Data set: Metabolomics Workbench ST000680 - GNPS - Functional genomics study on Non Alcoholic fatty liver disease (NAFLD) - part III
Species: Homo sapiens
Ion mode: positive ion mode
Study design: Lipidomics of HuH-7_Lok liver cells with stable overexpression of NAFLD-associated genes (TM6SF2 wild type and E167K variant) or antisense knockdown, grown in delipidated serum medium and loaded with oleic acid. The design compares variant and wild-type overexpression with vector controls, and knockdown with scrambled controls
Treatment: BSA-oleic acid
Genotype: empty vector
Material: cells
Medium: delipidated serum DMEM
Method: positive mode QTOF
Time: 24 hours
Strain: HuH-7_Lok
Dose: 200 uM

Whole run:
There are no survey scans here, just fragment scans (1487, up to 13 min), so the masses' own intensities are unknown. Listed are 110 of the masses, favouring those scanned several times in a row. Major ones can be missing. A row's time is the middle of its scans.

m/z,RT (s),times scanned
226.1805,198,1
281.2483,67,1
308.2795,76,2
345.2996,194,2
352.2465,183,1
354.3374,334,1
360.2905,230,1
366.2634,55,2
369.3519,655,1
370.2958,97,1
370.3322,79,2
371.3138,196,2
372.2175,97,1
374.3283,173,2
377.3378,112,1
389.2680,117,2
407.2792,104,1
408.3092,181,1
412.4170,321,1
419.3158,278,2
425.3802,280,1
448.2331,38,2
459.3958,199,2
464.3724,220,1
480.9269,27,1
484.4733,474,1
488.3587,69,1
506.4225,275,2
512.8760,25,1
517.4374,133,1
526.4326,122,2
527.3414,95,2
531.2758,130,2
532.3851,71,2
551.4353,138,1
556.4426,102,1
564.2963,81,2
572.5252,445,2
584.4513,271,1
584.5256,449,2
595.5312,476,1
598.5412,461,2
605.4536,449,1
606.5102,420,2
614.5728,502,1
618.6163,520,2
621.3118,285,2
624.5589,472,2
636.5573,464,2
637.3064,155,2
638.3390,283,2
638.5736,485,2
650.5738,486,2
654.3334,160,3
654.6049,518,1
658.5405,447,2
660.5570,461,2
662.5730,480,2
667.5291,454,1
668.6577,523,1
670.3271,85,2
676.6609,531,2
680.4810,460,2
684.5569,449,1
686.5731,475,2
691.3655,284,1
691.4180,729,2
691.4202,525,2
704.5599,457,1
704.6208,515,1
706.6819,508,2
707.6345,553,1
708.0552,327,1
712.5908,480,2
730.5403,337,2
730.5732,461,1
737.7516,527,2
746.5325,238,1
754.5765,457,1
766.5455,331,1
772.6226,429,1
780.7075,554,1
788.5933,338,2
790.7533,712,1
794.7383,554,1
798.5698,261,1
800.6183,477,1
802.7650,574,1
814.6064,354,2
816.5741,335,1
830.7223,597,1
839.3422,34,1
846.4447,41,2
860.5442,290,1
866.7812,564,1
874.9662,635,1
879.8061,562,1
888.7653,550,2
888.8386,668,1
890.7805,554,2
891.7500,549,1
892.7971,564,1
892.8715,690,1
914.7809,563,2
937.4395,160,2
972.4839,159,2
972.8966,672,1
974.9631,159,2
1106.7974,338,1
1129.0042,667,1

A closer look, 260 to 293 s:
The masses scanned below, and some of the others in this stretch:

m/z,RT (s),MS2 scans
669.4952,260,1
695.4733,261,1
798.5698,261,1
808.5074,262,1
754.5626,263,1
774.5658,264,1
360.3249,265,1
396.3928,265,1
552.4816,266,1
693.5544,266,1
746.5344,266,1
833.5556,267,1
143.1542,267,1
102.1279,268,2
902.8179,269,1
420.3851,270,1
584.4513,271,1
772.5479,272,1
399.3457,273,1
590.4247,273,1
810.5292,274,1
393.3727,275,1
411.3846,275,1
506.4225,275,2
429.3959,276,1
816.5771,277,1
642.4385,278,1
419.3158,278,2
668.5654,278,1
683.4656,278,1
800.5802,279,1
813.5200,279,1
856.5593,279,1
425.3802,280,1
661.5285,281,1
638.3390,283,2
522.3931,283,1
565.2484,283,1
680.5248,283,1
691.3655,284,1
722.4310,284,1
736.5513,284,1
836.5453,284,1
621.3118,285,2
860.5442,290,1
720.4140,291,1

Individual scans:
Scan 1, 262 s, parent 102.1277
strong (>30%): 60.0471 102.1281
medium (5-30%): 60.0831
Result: Ion formula probably C6H16N+.

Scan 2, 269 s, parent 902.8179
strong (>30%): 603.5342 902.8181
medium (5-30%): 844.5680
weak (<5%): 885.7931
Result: [M+NH4]+ of TG 54:3, C57H104O6 (rule-based lipid annotation). Sum composition; the individual chains are not resolved.
Annotated peaks:
603.5342 C39H71O4+
885.7931 C57H105O6+ (NH3 lost)
902.8181 C57H108NO6+ precursor

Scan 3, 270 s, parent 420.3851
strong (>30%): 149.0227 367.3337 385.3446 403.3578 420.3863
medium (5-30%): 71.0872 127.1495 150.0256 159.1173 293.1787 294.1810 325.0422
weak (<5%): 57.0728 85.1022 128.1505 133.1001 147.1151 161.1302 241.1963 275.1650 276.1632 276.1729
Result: C27H50NO2+; most likely C27H46O2 as [M+NH4]+. No structure assigned. Class: Steroids and steroid derivatives.
Candidates for C27H46O2 [M+NH4]+, with the chance of each:
5Alpha-Cholestan-3Beta-Ol-6-One, CC(C)CCCC(C)C1CCC2C3CC(=O)C4CC(O)CCC4(C)C3CCC12C, p=0.08
7alpha-hydroxy-5beta-cholestan-3-one, CC(C)CCCC(C)C1CCC2C3C(O)CC4CC(=O)CCC4(C)C3CCC12C, p=0.07
15-ketocholestane, CC(C)CCCC(C)C1CC(=O)C2C3CCC4CC(O)CCC4(C)C3CCC12C, p=0.07
none of these, p=0.78
Annotated peaks:
159.1173 C12H15+
367.3337 C27H43+ (2 H2O + NH3 lost)
385.3446 C27H45O+ (H2O + NH3 lost)
403.3578 C27H47O2+ (NH3 lost)
420.3863 C27H50NO2+ precursor

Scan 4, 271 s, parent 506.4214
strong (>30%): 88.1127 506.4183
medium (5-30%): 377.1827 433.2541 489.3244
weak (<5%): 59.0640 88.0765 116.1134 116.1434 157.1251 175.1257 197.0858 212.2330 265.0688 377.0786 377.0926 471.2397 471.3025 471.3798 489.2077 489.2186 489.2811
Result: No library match. Ranked ion formulas (unconfirmed): C31H56NO4+, score 0.10. Low-mass fragments fit 116.1434 C7H18N+, 88.1127 C5H14N+.

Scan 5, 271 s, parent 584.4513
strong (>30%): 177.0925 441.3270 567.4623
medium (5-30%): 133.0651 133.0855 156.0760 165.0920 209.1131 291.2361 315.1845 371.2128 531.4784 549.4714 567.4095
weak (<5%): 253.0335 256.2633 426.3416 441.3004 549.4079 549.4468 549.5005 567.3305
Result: Composition C33H62NO7+; not identified further. This scan alone may not settle the call.

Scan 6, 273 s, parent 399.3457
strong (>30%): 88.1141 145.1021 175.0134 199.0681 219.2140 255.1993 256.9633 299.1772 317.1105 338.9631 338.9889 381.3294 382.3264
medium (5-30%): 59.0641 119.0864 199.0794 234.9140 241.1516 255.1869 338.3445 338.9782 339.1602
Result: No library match. No confident formula. Low-mass fragments fit 145.1021 C11H13+, 119.0864 C9H11+.

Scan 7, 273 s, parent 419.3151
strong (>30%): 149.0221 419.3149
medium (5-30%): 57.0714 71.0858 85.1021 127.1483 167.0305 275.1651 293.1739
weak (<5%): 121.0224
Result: [M+H]+ of C26H42O4; probably Diisononyl phthalate, CC(C)CCCCCCOC(=O)c1ccccc1C(=O)OCCCCCCC(C)C or a near isomer.

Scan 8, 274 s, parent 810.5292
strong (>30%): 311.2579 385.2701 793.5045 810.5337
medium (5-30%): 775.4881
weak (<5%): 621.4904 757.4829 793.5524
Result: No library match. No confident formula. Precursor loses NH3 to 793.5045, H2O + NH3 to 775.4881.

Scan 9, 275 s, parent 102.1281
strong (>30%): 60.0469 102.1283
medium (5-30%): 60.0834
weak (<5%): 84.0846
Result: Ion formula probably C6H16N+.

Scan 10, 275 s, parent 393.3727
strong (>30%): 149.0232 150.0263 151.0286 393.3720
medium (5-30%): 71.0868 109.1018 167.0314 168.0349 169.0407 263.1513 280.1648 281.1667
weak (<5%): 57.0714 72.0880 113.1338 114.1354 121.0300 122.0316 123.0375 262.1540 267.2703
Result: Ion formula probably C26H49O2+. Another ion of the same compound would help confirm this. Some main peaks are unassigned, so the spectrum may be mixed.

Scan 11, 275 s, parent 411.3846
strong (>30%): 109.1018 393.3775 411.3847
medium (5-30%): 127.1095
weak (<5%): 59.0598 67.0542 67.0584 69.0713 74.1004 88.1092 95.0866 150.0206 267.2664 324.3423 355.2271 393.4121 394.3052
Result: Ion formula probably C26H51O3+. This scan alone may not settle the call.

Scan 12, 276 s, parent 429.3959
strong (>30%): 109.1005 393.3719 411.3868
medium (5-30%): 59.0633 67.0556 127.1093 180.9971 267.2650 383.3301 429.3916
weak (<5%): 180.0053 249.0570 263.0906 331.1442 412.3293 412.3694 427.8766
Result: Ion formula probably C26H53O4+. Another ion of the same compound would help confirm this.

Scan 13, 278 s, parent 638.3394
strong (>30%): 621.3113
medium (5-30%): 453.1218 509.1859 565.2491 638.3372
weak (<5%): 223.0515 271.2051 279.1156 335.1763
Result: Ion formula probably C33H54NO7P2+.
Candidates for C33H50O7P2 [M+NH4]+, with the chance of each:
CC(C)(C)c1ccc(OP2OCC3(CO2)COP(=O)(Oc2ccc(C(C)(C)C)cc2C(C)(C)C)OC3)c(C(C)(C)C)c1, p=0.39
none of these, p=0.61
Annotated peaks:
453.1218 C21H27O7P2+
509.1859 C25H35O7P2+
565.2491 C29H43O7P2+ (C4H11N lost)
621.3113 C33H51O7P2+ (NH3 lost)
638.3372 C33H54NO7P2+ precursor

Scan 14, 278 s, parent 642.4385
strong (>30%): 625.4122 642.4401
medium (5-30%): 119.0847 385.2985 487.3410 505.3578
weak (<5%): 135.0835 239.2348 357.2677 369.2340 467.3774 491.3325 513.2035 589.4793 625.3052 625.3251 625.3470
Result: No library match. No confident formula. Precursor loses NH3 to 625.4122. Low-mass fragments fit 119.0847 C9H11+.

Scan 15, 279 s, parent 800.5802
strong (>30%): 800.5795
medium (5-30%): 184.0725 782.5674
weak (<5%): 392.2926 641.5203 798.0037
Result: Tentatively the lipid PC 36:3;O (C44H82NO9P, [M+H]+).
Annotated peaks:
184.0725 C5H15NO4P+
782.5674 C44H81NO8P+ (H2O lost)
800.5795 C44H83NO9P+ precursor

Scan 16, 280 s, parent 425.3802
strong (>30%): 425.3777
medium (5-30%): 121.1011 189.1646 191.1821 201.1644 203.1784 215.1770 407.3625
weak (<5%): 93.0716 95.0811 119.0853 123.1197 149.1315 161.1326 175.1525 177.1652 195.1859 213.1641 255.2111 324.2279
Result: Ion formula probably C30H49O+.

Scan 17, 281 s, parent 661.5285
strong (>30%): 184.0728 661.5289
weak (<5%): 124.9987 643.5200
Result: C36H74N2O6P+; most likely C36H73N2O6P as [M+H]+. No structure assigned. Class: Sphingolipids.
Annotated peaks:
184.0728 C5H15NO4P+
661.5289 C36H74N2O6P+ precursor

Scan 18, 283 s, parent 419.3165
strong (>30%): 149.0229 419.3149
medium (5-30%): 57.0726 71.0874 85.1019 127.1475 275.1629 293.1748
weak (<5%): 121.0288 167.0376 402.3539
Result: [M+H]+ of C26H42O4; probably Diisononyl phthalate, CC(C)CCCCCCOC(=O)c1ccccc1C(=O)OCCCCCCC(C)C or a near isomer. Class: Benzene and substituted derivatives.
Annotated peaks:
85.1019 C6H13+
127.1475 C9H19+
149.0229 C8H5O3+
275.1629 C17H23O3+
293.1748 C17H25O4+
419.3149 C26H43O4+ precursor

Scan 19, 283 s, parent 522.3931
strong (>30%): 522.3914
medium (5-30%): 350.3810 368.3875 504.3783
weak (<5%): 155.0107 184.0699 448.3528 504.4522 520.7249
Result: Composition C27H57NO6P+; not identified further. Class: Glycerophospholipids.
Annotated peaks:
155.0107 C3H8O5P+
368.3875 C24H50NO+
448.3528 C24H51NO4P+ (C3H6O2 lost)
504.3783 C27H55NO5P+ (H2O lost)
522.3914 C27H57NO6P+ precursor

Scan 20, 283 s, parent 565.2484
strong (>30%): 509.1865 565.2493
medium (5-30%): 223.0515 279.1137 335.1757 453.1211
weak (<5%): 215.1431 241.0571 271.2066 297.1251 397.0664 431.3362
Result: Ion formula probably C29H43O7P2+.
Annotated peaks:
223.0515 C11H12O3P+
271.2066 C19H27O+
453.1211 C21H27O7P2+
509.1865 C25H35O7P2+ (C4H8 lost)
565.2493 C29H43O7P2+ precursor

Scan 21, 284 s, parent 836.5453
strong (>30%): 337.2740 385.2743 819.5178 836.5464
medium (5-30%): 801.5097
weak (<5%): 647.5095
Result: C46H79NO10P+; most likely C46H75O10P as [M+NH4]+. No structure assigned. Class: Glycerophospholipids.
Annotated peaks:
337.2740 C21H37O3+
385.2743 C25H37O3+
801.5097 C46H74O9P+ (H2O + NH3 lost)
819.5178 C46H76O10P+ (NH3 lost)
836.5464 C46H79NO10P+ precursor

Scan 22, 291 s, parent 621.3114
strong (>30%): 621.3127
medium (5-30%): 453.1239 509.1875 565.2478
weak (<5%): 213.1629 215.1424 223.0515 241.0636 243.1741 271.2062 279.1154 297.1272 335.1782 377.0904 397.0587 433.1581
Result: C33H51O7P2+; most likely C33H50O7P2 as [M+H]+. No structure assigned. Class: Benzene and substituted derivatives.
Annotated peaks:
215.1424 C15H19O+
223.0515 C11H12O3P+
271.2062 C19H27O+
397.0587 C17H19O7P2+
453.1239 C21H27O7P2+
509.1875 C25H35O7P2+
565.2478 C29H43O7P2+ (C4H8 lost)
621.3127 C33H51O7P2+ precursor

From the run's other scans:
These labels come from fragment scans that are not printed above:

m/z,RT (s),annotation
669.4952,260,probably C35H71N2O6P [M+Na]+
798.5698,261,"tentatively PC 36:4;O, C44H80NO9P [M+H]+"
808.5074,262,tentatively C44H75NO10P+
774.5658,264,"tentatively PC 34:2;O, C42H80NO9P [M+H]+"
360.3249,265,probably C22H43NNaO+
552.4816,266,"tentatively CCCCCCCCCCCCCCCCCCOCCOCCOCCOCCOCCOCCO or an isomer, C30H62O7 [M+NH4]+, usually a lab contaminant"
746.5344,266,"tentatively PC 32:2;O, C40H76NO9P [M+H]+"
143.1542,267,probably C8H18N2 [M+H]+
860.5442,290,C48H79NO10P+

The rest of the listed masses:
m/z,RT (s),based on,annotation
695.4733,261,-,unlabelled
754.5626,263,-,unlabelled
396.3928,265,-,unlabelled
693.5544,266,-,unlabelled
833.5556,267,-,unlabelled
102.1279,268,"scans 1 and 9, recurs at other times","tentatively C6H16N+ (perhaps background, or a peak's tail)"
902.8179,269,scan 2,"TG 54:3, C57H104O6 [M+NH4]+"
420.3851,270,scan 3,probably C27H46O2 [M+NH4]+
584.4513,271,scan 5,probably C33H62NO7+
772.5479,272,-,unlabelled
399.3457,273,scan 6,unlabelled
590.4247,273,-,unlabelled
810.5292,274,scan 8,unlabelled
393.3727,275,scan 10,tentatively C26H49O2+ (the spectrum may be mixed)
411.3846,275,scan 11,tentatively C26H51O3+
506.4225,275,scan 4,unlabelled
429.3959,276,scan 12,tentatively C26H53O4+
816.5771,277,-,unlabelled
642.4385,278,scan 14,unlabelled
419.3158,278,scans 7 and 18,"likely Diisononyl phthalate or an isomer, C26H42O4 [M+H]+, usually a lab contaminant"
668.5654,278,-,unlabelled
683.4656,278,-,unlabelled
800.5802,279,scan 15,"tentatively PC 36:3;O, C44H82NO9P [M+H]+"
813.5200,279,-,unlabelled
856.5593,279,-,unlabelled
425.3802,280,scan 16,tentatively C30H49O+
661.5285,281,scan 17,probably C36H73N2O6P [M+H]+
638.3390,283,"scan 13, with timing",probably [M+NH4]+ of the molecule that gives 621.3118 (C33H50O7P2)
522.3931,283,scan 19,C27H57NO6P+
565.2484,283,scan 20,tentatively C29H43O7P2+
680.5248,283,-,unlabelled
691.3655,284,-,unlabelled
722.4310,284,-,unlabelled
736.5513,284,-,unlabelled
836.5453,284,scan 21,probably C46H75O10P [M+NH4]+
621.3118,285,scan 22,probably C33H50O7P2 [M+H]+
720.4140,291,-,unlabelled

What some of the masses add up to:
- At 285 s, 2 masses probably come from one molecule, C33H50O7P2: 621.3118 [M+H]+ and 638.3390 [M+NH4]+.